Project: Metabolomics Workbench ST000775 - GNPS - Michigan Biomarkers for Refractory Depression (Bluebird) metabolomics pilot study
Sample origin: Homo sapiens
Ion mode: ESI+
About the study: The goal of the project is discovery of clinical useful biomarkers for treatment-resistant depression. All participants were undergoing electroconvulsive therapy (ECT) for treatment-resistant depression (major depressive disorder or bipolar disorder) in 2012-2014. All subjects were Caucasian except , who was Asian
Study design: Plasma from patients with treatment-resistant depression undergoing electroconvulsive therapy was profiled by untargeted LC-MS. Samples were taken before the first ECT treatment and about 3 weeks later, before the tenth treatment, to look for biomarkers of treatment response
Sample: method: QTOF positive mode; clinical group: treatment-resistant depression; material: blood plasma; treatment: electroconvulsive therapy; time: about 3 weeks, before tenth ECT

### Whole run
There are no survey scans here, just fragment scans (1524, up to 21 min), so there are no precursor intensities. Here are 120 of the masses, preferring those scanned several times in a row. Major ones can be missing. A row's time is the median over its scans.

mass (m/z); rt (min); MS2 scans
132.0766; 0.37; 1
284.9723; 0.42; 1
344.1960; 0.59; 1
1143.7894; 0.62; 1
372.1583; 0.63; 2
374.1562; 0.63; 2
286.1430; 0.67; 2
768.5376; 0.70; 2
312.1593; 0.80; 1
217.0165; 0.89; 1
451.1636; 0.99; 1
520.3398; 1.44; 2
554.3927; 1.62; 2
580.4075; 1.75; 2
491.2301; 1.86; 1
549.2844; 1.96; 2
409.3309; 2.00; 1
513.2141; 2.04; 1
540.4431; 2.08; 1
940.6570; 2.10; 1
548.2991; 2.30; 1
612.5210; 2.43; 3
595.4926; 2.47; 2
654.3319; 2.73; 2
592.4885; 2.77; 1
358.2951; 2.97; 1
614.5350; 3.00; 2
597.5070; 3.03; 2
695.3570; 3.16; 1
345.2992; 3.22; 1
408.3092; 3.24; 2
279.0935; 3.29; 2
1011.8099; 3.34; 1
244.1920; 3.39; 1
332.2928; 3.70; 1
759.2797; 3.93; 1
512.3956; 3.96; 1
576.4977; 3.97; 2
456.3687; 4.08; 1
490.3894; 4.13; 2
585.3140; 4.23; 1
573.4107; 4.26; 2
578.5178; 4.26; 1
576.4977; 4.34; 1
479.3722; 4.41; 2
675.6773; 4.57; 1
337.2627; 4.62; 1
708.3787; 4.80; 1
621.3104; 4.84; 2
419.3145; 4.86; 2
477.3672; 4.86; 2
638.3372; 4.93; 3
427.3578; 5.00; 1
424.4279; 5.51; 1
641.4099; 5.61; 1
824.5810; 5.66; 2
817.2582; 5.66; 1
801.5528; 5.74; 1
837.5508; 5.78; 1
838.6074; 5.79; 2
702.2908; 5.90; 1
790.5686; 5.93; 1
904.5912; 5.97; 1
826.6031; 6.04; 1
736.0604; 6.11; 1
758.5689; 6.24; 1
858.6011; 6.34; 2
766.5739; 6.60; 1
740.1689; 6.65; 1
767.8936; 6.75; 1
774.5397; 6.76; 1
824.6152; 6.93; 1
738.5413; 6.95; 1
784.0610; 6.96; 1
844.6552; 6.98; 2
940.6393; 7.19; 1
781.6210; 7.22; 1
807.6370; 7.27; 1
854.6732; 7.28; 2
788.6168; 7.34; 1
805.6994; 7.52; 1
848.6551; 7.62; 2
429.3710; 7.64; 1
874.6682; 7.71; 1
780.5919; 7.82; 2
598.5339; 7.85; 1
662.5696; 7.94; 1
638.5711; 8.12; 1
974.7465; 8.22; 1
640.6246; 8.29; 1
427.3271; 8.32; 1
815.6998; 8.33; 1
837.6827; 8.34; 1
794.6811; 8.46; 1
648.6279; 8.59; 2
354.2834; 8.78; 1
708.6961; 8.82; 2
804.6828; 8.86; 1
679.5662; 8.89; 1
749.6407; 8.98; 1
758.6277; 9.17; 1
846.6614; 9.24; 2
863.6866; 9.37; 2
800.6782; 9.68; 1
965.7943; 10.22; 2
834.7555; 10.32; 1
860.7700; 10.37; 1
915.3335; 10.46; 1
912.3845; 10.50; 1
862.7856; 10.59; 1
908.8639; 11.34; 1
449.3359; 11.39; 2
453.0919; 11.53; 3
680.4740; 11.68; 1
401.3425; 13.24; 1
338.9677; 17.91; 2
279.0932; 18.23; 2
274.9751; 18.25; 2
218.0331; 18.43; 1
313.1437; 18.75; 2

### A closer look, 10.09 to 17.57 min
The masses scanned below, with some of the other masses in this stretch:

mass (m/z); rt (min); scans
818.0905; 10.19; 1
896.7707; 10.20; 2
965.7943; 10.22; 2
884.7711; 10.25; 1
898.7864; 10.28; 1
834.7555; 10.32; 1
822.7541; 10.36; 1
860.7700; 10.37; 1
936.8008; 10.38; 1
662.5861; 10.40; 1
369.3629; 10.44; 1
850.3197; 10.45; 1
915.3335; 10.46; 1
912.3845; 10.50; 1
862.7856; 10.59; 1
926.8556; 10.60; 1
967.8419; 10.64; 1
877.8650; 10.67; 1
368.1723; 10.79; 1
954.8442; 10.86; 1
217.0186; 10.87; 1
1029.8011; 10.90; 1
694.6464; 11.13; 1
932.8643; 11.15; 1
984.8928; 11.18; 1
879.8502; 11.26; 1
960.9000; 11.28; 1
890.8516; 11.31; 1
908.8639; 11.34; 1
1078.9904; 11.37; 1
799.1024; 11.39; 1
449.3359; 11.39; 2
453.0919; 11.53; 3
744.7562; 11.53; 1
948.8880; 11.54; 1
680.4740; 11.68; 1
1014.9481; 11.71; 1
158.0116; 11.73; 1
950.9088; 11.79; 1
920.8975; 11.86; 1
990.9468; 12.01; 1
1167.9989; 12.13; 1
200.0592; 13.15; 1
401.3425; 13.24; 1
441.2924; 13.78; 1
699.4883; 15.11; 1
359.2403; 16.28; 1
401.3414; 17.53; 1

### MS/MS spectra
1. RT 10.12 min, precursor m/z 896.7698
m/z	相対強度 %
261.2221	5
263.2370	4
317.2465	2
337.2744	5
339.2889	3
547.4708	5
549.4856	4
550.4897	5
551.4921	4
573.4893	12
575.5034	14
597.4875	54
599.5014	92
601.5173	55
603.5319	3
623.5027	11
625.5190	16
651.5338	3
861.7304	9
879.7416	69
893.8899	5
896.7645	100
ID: Lipid: TG 54:6 (C57H98O6, [M+NH4]+).
Fragment ions: 261.2221 C18H29O+ | 263.2370 C18H31O+ | 337.2744 C21H37O3+ | 547.4708 C35H63O4+ | 573.4893 C37H65O4+ | 575.5034 C37H67O4+ | 597.4875 C39H65O4+ | 601.5173 C39H69O4+ | 623.5027 C41H67O4+ | 625.5190 C41H69O4+ | 861.7304 C57H97O5+ | 879.7416 C57H99O6+ | 896.7645 C57H102NO6+ (precursor)

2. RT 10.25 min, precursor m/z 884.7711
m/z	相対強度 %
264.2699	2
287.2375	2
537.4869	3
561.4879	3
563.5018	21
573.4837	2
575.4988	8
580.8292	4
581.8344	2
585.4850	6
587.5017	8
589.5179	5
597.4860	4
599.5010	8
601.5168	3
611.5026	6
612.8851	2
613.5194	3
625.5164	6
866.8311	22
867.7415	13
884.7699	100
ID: triacylglycerol; TG 53:5; C56H98O6; [M+NH4]+. Sum composition; the individual chains are not resolved.
Fragment ions: 264.2699 C18H34N+ | 287.2375 C20H31O+ | 537.4869 C34H65O4+ | 561.4879 C36H65O4+ | 563.5018 C36H67O4+ | 587.5017 C38H67O4+ | 589.5179 C38H69O4+ | 597.4860 C39H65O4+ | 611.5026 C40H67O4+ | 613.5194 C40H69O4+ | 867.7415 C56H99O6+ | 884.7699 C56H102NO6+ (precursor)

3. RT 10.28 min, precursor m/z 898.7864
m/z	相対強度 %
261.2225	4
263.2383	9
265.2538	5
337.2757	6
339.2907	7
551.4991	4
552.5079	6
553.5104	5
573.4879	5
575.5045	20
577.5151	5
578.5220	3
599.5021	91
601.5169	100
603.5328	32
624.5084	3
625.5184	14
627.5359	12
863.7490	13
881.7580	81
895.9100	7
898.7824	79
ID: [M+NH4]+ of TG 54:5, C57H100O6 (rule-based lipid annotation).
Fragment ions: 261.2225 C18H29O+ | 263.2383 C18H31O+ | 265.2538 C18H33O+ | 337.2757 C21H37O3+ | 339.2907 C21H39O3+ | 573.4879 C37H65O4+ | 575.5045 C37H67O4+ | 599.5021 C39H67O4+ | 603.5328 C39H71O4+ | 625.5184 C41H69O4+ | 627.5359 C41H71O4+ | 863.7490 C57H99O5+ | 881.7580 C57H101O6+ | 898.7824 C57H104NO6+ (precursor)

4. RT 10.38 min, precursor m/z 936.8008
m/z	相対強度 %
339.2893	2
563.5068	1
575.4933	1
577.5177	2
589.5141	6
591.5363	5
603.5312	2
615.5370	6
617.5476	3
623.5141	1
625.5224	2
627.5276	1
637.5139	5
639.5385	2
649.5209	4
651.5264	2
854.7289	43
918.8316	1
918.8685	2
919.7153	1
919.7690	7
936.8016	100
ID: Composition C60H106NO6+; not identified further. Confidence 0.99. Class: Glycerolipids.
Fragment ions: 577.5177 C37H69O4+ | 591.5363 C38H71O4+ | 615.5370 C40H71O4+ | 625.5224 C41H69O4+ | 649.5209 C43H69O4+ | 854.7289 C54H96NO6+ | 936.8016 C60H106NO6+ (precursor)

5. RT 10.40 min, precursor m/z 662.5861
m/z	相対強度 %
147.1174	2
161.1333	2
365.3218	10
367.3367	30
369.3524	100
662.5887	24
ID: CE 18:4, C45H72O2, [M+NH4]+; cholesteryl ester by its class-specific fragments.
Fragment ions: 365.3218 C27H41+ | 367.3367 C27H43+ | 369.3524 C27H45+ | 662.5887 C45H76NO2+ (precursor)

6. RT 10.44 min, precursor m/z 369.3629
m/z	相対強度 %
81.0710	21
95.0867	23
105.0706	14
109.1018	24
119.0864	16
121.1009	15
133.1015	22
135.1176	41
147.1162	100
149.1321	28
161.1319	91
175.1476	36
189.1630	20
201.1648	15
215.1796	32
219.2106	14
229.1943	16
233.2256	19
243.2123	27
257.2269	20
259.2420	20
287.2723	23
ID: Small ions: 149.1321 C11H17+, 135.1176 C10H15+, 133.1015 C10H13+, 121.1009 C9H13+, 119.0864 C9H11+, 109.1018 C8H13+, 105.0706 C8H9+.

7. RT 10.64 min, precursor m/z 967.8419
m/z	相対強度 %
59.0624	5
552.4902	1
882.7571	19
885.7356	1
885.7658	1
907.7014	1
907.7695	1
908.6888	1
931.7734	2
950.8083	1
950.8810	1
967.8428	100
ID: Best ion formula, uncertain: C61H111N2O6+. Another ion of the same compound would help confirm this. Confidence 0.87.
Fragment ions: 882.7571 C56H100NO6+ | 885.7658 C55H101N2O6+ | 967.8428 C61H111N2O6+ (precursor)

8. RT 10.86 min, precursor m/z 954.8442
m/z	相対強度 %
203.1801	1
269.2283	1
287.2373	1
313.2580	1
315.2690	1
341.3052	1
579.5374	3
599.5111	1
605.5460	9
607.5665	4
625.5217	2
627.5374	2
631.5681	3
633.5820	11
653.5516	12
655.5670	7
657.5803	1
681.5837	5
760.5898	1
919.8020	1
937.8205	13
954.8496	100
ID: Level 3: TG 58:5 | C61H108O6 | [M+NH4]+.
Fragment ions: 203.1801 C15H23+ | 269.2283 C20H29+ | 287.2373 C20H31O+ | 315.2690 C22H35O+ | 341.3052 C21H41O3+ | 579.5374 C37H71O4+ | 607.5665 C39H75O4+ | 625.5217 C41H69O4+ | 627.5374 C41H71O4+ | 631.5681 C41H75O4+ | 633.5820 C41H77O4+ | 653.5516 C43H73O4+ | 655.5670 C43H75O4+ | 657.5803 C43H77O4+ | 681.5837 C45H77O4+ | 937.8205 C61H109O6+ | 954.8496 C61H112NO6+ (precursor)

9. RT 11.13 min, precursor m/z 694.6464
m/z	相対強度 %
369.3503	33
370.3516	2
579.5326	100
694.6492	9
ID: Tentative formulas, best first: C42H84N3O4+ 0.37.

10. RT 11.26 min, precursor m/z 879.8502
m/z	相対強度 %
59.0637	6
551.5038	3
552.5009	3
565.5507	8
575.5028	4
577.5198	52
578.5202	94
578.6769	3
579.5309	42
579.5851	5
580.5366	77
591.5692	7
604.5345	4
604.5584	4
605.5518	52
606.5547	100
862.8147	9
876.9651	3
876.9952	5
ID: Composition C55H111N2O5+; not identified further. Another ion of the same compound would help confirm this.

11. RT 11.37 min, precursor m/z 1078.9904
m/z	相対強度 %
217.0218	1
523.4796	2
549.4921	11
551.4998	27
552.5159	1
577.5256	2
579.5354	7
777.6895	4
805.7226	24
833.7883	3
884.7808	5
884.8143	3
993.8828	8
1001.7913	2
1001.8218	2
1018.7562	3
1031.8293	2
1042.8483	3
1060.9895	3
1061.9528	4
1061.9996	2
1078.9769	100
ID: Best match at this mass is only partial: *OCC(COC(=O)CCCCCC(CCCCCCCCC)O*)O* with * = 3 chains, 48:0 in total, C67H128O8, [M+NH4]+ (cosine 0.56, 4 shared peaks).

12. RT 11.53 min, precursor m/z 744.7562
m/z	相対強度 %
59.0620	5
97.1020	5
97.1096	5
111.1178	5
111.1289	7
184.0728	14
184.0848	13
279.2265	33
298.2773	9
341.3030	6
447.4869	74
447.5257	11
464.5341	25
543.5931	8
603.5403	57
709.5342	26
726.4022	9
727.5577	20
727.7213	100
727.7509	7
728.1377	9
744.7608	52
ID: Best ion formula, uncertain: C50H98NO2+. This scan alone may not settle the call.

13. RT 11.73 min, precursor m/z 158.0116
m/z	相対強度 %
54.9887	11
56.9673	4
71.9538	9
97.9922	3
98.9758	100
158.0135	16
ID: Reads as inorganic or metal-containing ion. Confidence 0.80.

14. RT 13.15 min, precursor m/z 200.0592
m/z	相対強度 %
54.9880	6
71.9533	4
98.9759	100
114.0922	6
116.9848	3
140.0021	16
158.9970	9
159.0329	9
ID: Likely calcium adduct ion: CaC7H14NO3+. Confidence 0.58.

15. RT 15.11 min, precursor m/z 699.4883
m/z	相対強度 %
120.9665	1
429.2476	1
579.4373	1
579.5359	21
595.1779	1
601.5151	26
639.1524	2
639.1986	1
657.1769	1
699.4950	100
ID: Ion C37H73NaO8P+, likely [M+Na]+ of C37H73O8P; structure open. Confidence 0.78. Class: Glycerophospholipids.
Fragment ions: 579.5359 C35H72NaO4+ | 601.5151 C37H70NaO4+ | 699.4950 C37H73NaO8P+ (precursor)

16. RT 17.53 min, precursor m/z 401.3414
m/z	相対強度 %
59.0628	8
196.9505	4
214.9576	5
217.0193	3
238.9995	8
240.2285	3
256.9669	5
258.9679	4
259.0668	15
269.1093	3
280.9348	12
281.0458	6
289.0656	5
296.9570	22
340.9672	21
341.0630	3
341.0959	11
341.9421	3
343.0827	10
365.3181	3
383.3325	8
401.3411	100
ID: Best ion formula, uncertain: C27H45O2+. This spectrum alone may not be enough to confirm it.

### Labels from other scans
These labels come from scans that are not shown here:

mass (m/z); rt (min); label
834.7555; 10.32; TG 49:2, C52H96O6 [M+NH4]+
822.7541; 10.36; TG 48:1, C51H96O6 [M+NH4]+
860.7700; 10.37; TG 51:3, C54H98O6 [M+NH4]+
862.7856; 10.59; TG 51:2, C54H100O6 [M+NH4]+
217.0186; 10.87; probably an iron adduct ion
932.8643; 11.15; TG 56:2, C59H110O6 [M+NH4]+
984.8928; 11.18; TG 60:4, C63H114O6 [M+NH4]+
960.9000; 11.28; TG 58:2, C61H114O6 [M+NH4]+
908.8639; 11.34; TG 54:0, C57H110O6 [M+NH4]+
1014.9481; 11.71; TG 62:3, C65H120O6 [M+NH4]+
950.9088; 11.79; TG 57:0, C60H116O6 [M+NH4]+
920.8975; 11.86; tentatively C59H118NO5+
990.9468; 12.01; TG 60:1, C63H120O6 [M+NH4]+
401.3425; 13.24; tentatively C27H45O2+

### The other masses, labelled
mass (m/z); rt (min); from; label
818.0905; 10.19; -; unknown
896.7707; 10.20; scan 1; TG 54:6, C57H98O6 [M+NH4]+
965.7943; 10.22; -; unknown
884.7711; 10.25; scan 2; TG 53:5, C56H98O6 [M+NH4]+
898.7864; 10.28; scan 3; TG 54:5, C57H100O6 [M+NH4]+
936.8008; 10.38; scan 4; C60H106NO6+
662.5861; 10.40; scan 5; CE 18:4, C45H72O2 [M+NH4]+
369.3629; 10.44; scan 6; unknown
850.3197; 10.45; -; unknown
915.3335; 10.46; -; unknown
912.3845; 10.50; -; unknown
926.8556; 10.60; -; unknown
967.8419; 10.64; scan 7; tentatively C61H111N2O6+
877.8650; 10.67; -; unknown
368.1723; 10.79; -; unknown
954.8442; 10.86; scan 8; TG 58:5, C61H108O6 [M+NH4]+
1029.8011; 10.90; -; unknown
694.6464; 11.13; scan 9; unknown
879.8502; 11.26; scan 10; probably C55H111N2O5+
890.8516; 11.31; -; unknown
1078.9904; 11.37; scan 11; unknown
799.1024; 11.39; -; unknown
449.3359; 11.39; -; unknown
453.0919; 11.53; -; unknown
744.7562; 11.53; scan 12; tentatively C50H98NO2+
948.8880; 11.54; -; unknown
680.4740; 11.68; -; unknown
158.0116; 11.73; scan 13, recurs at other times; probably an inorganic or metal-containing ion (perhaps background, or a peak's tail)
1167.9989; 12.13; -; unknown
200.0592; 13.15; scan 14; probably a calcium adduct ion
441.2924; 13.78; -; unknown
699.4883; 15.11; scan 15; probably C37H73O8P [M+Na]+
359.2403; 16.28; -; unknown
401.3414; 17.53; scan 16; tentatively C27H45O2+